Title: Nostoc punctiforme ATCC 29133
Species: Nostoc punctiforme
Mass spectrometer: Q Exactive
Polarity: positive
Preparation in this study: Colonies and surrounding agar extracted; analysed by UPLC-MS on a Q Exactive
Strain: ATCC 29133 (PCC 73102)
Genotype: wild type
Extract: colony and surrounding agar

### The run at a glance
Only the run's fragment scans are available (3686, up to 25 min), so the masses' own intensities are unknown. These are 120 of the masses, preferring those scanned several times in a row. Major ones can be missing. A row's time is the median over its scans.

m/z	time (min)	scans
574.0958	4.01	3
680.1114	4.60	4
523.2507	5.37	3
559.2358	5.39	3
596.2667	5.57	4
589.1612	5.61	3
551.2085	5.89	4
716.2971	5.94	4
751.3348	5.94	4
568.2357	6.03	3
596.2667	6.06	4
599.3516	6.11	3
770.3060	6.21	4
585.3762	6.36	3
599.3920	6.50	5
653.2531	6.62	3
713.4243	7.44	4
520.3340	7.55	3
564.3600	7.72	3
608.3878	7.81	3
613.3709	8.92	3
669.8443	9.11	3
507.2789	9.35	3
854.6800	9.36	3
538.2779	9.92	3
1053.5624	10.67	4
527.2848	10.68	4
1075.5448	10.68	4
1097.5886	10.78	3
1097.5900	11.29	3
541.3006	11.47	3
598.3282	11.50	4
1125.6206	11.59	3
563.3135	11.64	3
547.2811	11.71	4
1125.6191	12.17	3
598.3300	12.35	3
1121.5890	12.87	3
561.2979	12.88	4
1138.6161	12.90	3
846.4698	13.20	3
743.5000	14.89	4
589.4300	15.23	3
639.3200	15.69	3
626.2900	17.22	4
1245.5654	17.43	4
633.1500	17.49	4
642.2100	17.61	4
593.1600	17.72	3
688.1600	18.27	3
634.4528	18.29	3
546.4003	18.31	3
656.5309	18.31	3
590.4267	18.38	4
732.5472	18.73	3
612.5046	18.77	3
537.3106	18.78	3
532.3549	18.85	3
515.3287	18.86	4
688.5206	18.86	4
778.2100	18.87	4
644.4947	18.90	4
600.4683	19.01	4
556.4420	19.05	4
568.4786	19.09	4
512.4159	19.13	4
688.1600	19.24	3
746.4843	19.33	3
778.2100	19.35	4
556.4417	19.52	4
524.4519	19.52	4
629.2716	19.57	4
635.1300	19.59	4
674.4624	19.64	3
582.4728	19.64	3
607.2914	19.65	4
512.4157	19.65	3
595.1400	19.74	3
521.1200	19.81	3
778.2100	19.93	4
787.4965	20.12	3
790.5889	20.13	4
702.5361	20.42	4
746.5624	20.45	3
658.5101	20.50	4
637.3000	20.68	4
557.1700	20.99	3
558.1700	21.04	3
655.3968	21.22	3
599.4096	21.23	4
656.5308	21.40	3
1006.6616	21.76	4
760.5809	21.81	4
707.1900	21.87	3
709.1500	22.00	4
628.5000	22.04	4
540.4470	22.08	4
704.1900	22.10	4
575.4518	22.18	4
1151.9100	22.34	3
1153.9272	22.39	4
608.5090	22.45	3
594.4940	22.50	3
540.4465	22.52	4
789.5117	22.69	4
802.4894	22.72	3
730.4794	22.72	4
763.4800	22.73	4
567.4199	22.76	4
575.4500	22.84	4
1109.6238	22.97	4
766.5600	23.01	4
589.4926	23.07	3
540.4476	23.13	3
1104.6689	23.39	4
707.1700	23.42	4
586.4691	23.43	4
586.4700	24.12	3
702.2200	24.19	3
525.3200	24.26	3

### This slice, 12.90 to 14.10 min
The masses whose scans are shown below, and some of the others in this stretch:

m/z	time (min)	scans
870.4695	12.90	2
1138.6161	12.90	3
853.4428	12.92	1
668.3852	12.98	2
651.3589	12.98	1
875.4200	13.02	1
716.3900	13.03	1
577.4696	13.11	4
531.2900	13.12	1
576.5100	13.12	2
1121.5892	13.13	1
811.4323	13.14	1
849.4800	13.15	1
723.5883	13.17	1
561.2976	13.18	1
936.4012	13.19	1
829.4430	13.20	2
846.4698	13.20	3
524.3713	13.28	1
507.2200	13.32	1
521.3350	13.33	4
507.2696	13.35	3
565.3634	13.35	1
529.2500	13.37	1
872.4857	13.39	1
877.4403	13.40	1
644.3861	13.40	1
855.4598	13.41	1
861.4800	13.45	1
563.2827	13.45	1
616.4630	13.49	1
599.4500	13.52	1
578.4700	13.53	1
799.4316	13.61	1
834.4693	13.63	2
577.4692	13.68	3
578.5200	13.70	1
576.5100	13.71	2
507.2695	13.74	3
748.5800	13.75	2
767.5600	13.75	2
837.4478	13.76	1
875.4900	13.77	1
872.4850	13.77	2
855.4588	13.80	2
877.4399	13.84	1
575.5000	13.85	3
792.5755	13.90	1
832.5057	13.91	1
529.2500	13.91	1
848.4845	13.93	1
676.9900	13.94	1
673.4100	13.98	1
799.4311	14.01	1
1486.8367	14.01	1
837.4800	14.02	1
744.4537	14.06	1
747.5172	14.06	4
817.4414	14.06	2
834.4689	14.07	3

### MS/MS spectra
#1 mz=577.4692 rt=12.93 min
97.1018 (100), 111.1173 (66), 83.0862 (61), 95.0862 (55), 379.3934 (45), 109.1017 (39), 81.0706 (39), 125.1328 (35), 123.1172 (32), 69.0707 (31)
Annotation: [M+H]+ of C32H64O8; probably CC(O)CCCCCCCCCCCCCCCCCCCCCC(O)CCOC1OC(CO)C(O)C(O)C1O or a near isomer. Estimated probability 0.88. Likely class: Fatty Acyls.
Structure candidates for C32H64O8 [M+H]+, most likely first:
CC(O)CCCCCCCCCCCCCCCCCCCCCC(O)CCOC1OC(CO)C(O)C(O)C1O: 38%
other: 62%
Peak formulas, by exact mass:
379.3934 = C26H51O+
125.1328 = C9H17+
123.1172 = C9H15+
111.1173 = C8H15+
109.1017 = C8H13+
97.1018 = C7H13+
95.0862 = C7H11+
83.0862 = C6H11+
81.0706 = C6H9+
69.0707 = C5H9+

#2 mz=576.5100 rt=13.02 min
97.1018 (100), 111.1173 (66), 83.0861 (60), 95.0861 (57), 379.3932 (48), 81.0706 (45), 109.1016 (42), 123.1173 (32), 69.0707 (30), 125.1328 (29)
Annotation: Tentative formulas, best first: C35H66N3O3+, score 0.37. Fragments with one fitting formula: 125.1328 C9H17+, 123.1173 C9H15+, 111.1173 C8H15+, 109.1016 C8H13+, 97.1018 C7H13+, 95.0861 C7H11+, 83.0861 C6H11+, 81.0706 C6H9+, 69.0707 C5H9+.

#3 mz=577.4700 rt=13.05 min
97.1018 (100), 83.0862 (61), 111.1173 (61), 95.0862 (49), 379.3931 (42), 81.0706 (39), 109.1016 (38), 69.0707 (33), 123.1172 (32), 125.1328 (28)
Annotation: [M+H]+ of C32H64O8; probably CC(O)CCCCCCCCCCCCCCCCCCCCCC(O)CCOC1OC(CO)C(O)C(O)C1O or a near isomer. Estimated probability 0.87. Likely class: Fatty Acyls.
Structure candidates for C32H64O8 [M+H]+, most likely first:
CC(O)CCCCCCCCCCCCCCCCCCCCCC(O)CCOC1OC(CO)C(O)C(O)C1O: 37%
other: 63%
Peak formulas, by exact mass:
125.1328 = C9H17+
123.1172 = C9H15+
111.1173 = C8H15+
109.1016 = C8H13+
97.1018 = C7H13+
95.0862 = C7H11+
83.0862 = C6H11+
81.0706 = C6H9+
69.0707 = C5H9+

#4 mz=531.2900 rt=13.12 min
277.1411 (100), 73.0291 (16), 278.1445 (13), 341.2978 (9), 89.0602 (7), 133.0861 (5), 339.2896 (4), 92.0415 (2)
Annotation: Fragments with one fitting formula: 89.0602 C4H9O2+, 73.0291 C3H5O2+.

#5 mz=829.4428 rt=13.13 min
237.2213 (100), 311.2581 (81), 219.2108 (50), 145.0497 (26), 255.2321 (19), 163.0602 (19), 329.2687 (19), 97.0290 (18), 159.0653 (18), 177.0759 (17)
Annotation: Fragments with one fitting formula: 97.0290 C5H5O2+.

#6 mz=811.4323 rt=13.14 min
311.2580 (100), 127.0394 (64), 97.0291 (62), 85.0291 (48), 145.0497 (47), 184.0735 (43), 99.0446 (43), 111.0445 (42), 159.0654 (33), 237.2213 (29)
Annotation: Fragments with one fitting formula: 111.0445 C6H7O2+, 99.0446 C5H7O2+, 97.0291 C5H5O2+, 85.0291 C4H5O2+.

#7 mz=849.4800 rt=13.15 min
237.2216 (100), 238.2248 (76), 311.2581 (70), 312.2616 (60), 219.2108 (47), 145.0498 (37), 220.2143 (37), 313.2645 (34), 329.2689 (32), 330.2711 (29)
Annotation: No confident match or formula.

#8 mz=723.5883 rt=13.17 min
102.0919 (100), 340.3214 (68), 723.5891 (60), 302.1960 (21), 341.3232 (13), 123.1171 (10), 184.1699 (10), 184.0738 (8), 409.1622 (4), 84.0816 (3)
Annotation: C42H79N2O7+; most likely C42H78N2O7 as [M+H]+. No structure assigned. Estimated probability 0.75.
Structure candidates for C42H78N2O7 [M+H]+, most likely first:
CCCCCCCCCCCCCCCC(=O)OCCN1C(C)(C)CC(OC(=O)CCC(=O)OC2CC(C)(C)N(CCO)C(C)(C)C2)CC1(C)C (in silico): 19%
other: 81%
Peak formulas, by exact mass:
723.5891 = C42H79N2O7+ precursor
340.3214 = C21H42NO2+
302.1960 = C15H28NO5+
184.1699 = C11H22NO+
123.1171 = C9H15+
102.0919 = C5H12NO+

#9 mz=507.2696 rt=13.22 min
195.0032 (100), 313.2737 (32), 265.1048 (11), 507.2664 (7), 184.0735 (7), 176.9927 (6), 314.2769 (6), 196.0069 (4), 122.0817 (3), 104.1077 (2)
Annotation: Likely the lipid LPG 16:0 (C22H45O9P, [M+Na]+). Estimated probability 0.86.
Peak formulas, by exact mass:
507.2664 = C22H45NaO9P+ precursor
313.2737 = C19H37O3+
195.0032 = C3H9NaO6P+
176.9927 = C3H7NaO5P+

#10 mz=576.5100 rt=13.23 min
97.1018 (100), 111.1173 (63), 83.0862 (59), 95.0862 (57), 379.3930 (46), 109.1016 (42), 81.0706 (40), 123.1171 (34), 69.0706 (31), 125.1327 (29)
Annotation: Tentative formulas, best first: C35H66N3O3+, score 0.47. Fragments with one fitting formula: 125.1327 C9H17+, 123.1171 C9H15+, 111.1173 C8H15+, 109.1016 C8H13+, 97.1018 C7H13+, 95.0862 C7H11+, 83.0862 C6H11+, 81.0706 C6H9+, 69.0706 C5H9+.

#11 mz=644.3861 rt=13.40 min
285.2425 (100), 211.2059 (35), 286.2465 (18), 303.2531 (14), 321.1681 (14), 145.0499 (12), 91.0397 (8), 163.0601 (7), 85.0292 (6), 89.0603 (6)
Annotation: Ion formula probably C29H58NO14+.
Peak formulas, by exact mass:
303.2531 = C17H35O4+
285.2425 = C17H33O3+
211.2059 = C14H27O+
163.0601 = C6H11O5+
145.0499 = C6H9O4+
91.0397 = C3H7O3+
89.0603 = C4H9O2+
85.0292 = C4H5O2+

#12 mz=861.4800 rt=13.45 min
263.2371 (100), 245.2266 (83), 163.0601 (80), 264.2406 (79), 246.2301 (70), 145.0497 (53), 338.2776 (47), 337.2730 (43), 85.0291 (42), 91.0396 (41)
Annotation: Fragments with one fitting formula: 91.0396 C3H7O3+, 85.0291 C4H5O2+.

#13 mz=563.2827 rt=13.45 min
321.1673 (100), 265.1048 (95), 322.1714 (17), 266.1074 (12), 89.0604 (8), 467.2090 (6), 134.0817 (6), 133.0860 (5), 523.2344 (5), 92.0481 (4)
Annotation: Fragments with one fitting formula: 134.0817 C5H12NO3+, 89.0604 C4H9O2+.

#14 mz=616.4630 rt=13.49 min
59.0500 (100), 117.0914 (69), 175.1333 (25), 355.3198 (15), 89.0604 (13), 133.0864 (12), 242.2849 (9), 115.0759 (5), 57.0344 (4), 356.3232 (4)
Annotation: Likely PPG (10), CC(O)COC(C)COC(C)COC(C)COC(C)COC(C)COC(C)COC(C)COC(C)COC(C)CO (C30H62O11, [M+NH4]+). Estimated probability 0.78. Likely class: Organooxygen compounds.
Structure candidates for C30H62O11 [M+NH4]+, most likely first:
PPG (10), CC(O)COC(C)COC(C)COC(C)COC(C)COC(C)COC(C)COC(C)COC(C)COC(C)CO: 78%
CC(O)COC(C)COC(C)COC(C)COC(C)COCC(C)OCC(C)OCC(C)OCC(C)OCC(C)O: 6%
other: 16%
Peak formulas, by exact mass:
242.2849 = C16H36N+
175.1333 = C9H19O3+
133.0864 = C6H13O3+
117.0914 = C6H13O2+
115.0759 = C6H11O2+
89.0604 = C4H9O2+
59.0500 = C3H7O+
57.0344 = C3H5O+

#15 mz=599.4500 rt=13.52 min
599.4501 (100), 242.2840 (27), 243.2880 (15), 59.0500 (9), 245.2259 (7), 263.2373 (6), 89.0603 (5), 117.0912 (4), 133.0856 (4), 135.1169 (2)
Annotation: The ion is C32H64NaO8+. Another ion of the same compound would help confirm this.

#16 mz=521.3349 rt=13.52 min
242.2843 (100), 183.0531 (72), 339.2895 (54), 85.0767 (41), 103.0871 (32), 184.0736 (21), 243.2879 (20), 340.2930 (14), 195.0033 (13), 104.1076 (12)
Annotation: Fragments with one fitting formula: 104.1076 C5H14NO+, 103.0871 C4H11N2O+, 85.0767 C4H9N2+.

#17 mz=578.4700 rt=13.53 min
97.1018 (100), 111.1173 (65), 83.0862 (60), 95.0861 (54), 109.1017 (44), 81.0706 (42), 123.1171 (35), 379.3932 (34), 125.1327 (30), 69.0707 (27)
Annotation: [M+H]+ of C32H64O8; a weak lead is CC(O)CCCCCCCCCCCCCCCCCCCCCC(O)CCOC1OC(CO)C(O)C(O)C1O or something close to it. The selected precursor is its M+1 isotope peak. Estimated probability 0.60.

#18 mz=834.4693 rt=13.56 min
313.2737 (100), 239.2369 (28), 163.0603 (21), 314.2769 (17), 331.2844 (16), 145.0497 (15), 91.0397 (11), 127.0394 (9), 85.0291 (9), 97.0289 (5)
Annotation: Fragments with one fitting formula: 97.0289 C5H5O2+, 91.0397 C3H7O3+, 85.0291 C4H5O2+.

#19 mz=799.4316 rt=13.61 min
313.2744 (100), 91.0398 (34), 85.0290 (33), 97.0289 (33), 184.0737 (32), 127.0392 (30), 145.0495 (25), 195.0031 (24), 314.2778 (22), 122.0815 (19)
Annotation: Fragments with one fitting formula: 122.0815 C4H12NO3+, 97.0289 C5H5O2+, 91.0398 C3H7O3+, 85.0290 C4H5O2+.

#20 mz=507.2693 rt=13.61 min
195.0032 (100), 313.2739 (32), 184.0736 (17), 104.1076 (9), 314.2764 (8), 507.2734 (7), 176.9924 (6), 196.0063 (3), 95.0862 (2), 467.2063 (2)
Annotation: Likely the lipid LPG 16:0 (C22H45O9P, [M+Na]+). Estimated probability 0.86.
Peak formulas, by exact mass:
507.2734 = C22H45NaO9P+ precursor
313.2739 = C19H37O3+
195.0032 = C3H9NaO6P+
176.9924 = C3H7NaO5P+

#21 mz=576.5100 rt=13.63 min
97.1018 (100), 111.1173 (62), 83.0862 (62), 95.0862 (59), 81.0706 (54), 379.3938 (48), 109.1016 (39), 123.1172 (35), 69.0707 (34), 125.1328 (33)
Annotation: Tentative formulas, best first: C35H66N3O3+, score 0.41. Fragments with one fitting formula: 125.1328 C9H17+, 123.1172 C9H15+, 111.1173 C8H15+, 109.1016 C8H13+, 97.1018 C7H13+, 95.0862 C7H11+, 83.0862 C6H11+, 81.0706 C6H9+, 69.0707 C5H9+.

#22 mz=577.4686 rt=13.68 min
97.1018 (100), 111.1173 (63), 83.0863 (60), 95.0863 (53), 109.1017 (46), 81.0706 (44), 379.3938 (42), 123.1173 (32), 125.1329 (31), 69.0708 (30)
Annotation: [M+H]+ of C32H64O8; probably CC(O)CCCCCCCCCCCCCCCCCCCCCC(O)CCOC1OC(CO)C(O)C(O)C1O or a near isomer. Estimated probability 0.87. Likely class: Fatty Acyls.
Structure candidates for C32H64O8 [M+H]+, most likely first:
CC(O)CCCCCCCCCCCCCCCCCCCCCC(O)CCOC1OC(CO)C(O)C(O)C1O: 37%
other: 63%
Peak formulas, by exact mass:
379.3938 = C26H51O+
125.1329 = C9H17+
123.1173 = C9H15+
111.1173 = C8H15+
109.1017 = C8H13+
97.1018 = C7H13+
95.0863 = C7H11+
83.0863 = C6H11+
81.0706 = C6H9+
69.0708 = C5H9+

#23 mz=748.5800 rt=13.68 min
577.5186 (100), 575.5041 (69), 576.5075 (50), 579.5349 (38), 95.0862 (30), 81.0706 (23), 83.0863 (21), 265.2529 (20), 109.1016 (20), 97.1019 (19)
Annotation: Fragments with one fitting formula: 109.1016 C8H13+, 97.1019 C7H13+, 95.0862 C7H11+, 83.0863 C6H11+, 81.0706 C6H9+.

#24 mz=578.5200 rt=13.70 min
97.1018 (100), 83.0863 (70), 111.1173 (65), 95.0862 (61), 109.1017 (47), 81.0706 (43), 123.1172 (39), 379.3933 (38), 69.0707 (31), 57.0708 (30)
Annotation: Fragments with one fitting formula: 123.1172 C9H15+, 111.1173 C8H15+, 109.1017 C8H13+, 97.1018 C7H13+, 95.0862 C7H11+, 83.0863 C6H11+, 81.0706 C6H9+, 69.0707 C5H9+, 57.0708 C4H9+.

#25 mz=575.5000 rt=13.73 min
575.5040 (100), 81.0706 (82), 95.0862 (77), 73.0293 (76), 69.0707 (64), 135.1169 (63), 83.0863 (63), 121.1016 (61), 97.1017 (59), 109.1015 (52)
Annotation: C37H67O4+; most likely C37H68O5 as [M+H-H2O]+. No structure assigned. Estimated probability 0.78. Likely class: Glycerolipids.
Peak formulas, by exact mass:
575.5040 = C37H67O4+ precursor
135.1169 = C10H15+
121.1016 = C9H13+
109.1015 = C8H13+
97.1017 = C7H13+
95.0862 = C7H11+
83.0863 = C6H11+
81.0706 = C6H9+
73.0293 = C3H5O2+
69.0707 = C5H9+

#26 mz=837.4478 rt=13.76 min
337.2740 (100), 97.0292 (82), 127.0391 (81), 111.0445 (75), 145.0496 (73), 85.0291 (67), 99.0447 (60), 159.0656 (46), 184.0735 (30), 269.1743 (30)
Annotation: Fragments with one fitting formula: 111.0445 C6H7O2+, 99.0447 C5H7O2+, 97.0292 C5H5O2+, 85.0291 C4H5O2+.

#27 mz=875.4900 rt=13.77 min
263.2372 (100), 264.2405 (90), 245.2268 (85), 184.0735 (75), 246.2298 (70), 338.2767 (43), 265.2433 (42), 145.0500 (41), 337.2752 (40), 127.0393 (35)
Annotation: Not annotated.

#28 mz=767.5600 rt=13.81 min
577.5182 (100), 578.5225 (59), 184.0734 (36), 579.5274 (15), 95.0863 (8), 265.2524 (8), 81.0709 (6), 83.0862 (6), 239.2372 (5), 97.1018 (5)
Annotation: Fragments with one fitting formula: 95.0863 C7H11+, 83.0862 C6H11+, 81.0709 C6H9+.

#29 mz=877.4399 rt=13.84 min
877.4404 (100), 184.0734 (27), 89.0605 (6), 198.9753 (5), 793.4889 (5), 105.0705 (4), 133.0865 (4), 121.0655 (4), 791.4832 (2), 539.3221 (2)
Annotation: Fragments with one fitting formula: 133.0865 C6H13O3+, 121.0655 C8H9O+, 105.0705 C8H9+, 89.0605 C4H9O2+.

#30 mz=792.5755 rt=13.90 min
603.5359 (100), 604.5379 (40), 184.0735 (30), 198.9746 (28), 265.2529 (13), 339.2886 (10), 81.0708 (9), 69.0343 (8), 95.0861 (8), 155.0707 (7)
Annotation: Ion formula probably C42H83NO10P+. Estimated probability 0.89. Likely class: Glycerophospholipids.
Peak formulas, by exact mass:
603.5359 = C39H71O4+
265.2529 = C18H33O+
184.0735 = C5H15NO4P+
155.0707 = C8H11O3+
95.0861 = C7H11+
81.0708 = C6H9+
69.0343 = C4H5O+

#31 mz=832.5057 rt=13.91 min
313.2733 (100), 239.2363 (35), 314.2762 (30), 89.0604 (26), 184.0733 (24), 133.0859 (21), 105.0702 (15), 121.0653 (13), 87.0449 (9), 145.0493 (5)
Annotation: Ion formula probably C42H74NO15+. A better scan would help confirm this.

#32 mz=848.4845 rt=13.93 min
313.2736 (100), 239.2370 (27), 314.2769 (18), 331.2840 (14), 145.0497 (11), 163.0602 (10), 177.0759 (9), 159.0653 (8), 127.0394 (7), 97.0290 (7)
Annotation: Ion formula probably C38H74NO19+. Estimated probability 0.69.
Peak formulas, by exact mass:
313.2736 = C19H37O3+
239.2370 = C16H31O+
177.0759 = C7H13O5+
163.0602 = C6H11O5+
159.0653 = C7H11O4+
145.0497 = C6H9O4+
127.0394 = C6H7O3+
97.0290 = C5H5O2+

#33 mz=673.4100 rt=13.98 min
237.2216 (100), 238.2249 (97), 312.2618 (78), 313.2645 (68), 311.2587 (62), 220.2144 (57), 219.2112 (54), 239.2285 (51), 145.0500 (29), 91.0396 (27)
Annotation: Fragments with one fitting formula: 91.0396 C3H7O3+.

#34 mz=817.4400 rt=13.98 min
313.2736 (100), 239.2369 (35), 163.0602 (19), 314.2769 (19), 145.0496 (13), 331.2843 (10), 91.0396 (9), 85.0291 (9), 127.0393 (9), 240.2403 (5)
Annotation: Ion formula probably C37H69O19+. Another ion of the same compound would help confirm this. Estimated probability 0.52.
Peak formulas, by exact mass:
331.2843 = C19H39O4+
313.2736 = C19H37O3+
239.2369 = C16H31O+
163.0602 = C6H11O5+
145.0496 = C6H9O4+
127.0393 = C6H7O3+
91.0396 = C3H7O3+
85.0291 = C4H5O2+

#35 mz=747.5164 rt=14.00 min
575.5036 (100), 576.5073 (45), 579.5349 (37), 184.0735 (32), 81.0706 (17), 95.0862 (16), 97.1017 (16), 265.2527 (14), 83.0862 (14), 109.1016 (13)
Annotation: Tentative formulas, best first: C42H71N2O9+, score 0.15. Fragments with one fitting formula: 109.1016 C8H13+, 97.1017 C7H13+, 95.0862 C7H11+, 83.0862 C6H11+, 81.0706 C6H9+.

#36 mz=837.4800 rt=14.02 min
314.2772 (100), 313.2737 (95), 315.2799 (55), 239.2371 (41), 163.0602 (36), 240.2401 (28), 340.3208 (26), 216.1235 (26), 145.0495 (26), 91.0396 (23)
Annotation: Fragments with one fitting formula: 91.0396 C3H7O3+.

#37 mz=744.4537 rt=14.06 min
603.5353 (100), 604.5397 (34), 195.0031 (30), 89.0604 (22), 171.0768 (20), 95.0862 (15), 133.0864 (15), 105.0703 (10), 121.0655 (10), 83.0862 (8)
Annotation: Fragments with one fitting formula: 171.0768 C7H11N2O3+, 121.0655 C8H9O+, 105.0703 C8H9+, 95.0862 C7H11+, 89.0604 C4H9O2+, 83.0862 C6H11+.

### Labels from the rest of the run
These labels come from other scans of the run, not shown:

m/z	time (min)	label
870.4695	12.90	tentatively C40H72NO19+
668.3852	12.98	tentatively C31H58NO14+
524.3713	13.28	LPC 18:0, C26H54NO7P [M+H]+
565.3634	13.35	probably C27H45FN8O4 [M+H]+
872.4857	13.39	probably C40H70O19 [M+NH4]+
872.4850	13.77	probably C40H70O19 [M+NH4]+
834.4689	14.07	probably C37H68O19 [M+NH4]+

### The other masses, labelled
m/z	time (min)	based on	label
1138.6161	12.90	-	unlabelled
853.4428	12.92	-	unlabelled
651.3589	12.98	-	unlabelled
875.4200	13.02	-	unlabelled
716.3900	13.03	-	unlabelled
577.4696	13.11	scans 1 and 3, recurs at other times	likely CC(O)CCCCCCCCCCCCCCCCCCCCCC(O)CCOC1OC(CO)C(O)C(O)C1O or an isomer, C32H64O8 [M+H]+ (perhaps background, or a peak's tail)
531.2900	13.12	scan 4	unlabelled
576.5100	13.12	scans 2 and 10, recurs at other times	unlabelled (perhaps background, or a peak's tail)
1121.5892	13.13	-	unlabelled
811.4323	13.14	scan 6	unlabelled
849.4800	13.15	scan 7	unlabelled
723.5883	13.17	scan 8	probably C42H78N2O7 [M+H]+
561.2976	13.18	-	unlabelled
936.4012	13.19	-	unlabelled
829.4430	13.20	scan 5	unlabelled
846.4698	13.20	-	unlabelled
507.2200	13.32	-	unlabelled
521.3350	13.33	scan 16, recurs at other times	unlabelled (perhaps background, or a peak's tail)
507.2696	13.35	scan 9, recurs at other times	likely LPG 16:0, C22H45O9P [M+Na]+ (perhaps background, or a peak's tail)
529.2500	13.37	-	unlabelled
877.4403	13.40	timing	probably [M+Na]+ of the molecule that gives 872.4857 (C40H70O19)
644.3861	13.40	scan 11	tentatively C29H58NO14+
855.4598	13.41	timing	probably [M+H]+ of the molecule that gives 872.4857 (C40H70O19)
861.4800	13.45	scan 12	unlabelled
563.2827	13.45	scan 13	unlabelled
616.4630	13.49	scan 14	likely PPG (10), C30H62O11 [M+NH4]+, usually a lab contaminant
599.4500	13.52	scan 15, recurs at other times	probably C32H64NaO8+ (perhaps background, or a peak's tail)
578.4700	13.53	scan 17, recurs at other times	perhaps an isotope peak of C32H65O8+ (perhaps background, or a peak's tail)
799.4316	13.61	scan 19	unlabelled
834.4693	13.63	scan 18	unlabelled
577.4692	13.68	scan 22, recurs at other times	likely CC(O)CCCCCCCCCCCCCCCCCCCCCC(O)CCOC1OC(CO)C(O)C(O)C1O or an isomer, C32H64O8 [M+H]+ (perhaps background, or a peak's tail)
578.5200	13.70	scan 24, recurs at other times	unlabelled (perhaps background, or a peak's tail)
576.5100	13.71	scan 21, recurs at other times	unlabelled (perhaps background, or a peak's tail)
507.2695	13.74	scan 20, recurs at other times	likely LPG 16:0, C22H45O9P [M+Na]+ (perhaps background, or a peak's tail)
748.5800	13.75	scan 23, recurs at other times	unlabelled (perhaps background, or a peak's tail)
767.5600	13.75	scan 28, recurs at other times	unlabelled (perhaps background, or a peak's tail)
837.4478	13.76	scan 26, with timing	probably [M+H-H2O]+ of the molecule that gives 872.4850 (C40H70O19)
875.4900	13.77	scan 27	unlabelled
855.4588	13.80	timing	probably [M+H]+ of the molecule that gives 872.4850 (C40H70O19)
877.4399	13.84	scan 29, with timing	probably [M+Na]+ of the molecule that gives 872.4850 (C40H70O19)
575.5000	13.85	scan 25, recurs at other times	probably C37H68O5 [M+H-H2O]+ (perhaps background, or a peak's tail)
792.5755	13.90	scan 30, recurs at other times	tentatively C42H83NO10P+ (perhaps background, or a peak's tail)
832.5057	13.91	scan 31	tentatively C42H74NO15+
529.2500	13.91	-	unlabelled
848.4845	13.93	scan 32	tentatively C38H74NO19+
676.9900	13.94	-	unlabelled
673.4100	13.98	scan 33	unlabelled
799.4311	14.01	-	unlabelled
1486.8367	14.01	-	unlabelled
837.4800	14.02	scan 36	unlabelled
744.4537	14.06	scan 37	unlabelled
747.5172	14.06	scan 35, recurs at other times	unlabelled (perhaps background, or a peak's tail)
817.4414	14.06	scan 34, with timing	probably [M+H]+ of the molecule that gives 834.4689 (C37H68O19)

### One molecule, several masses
- At 13.39 min, 3 masses probably come from one molecule, C40H70O19: 872.4857 [M+NH4]+, 855.4598 [M+H]+ and 877.4403 [M+Na]+.
- At 13.77 min, 4 masses probably come from one molecule, C40H70O19: 872.4850 [M+NH4]+, 855.4588 [M+H]+, 877.4399 [M+Na]+ and 837.4478 [M+H-H2O]+.
- At 14.07 min, 2 masses probably come from one molecule, C37H68O19: 834.4689 [M+NH4]+ and 817.4414 [M+H]+.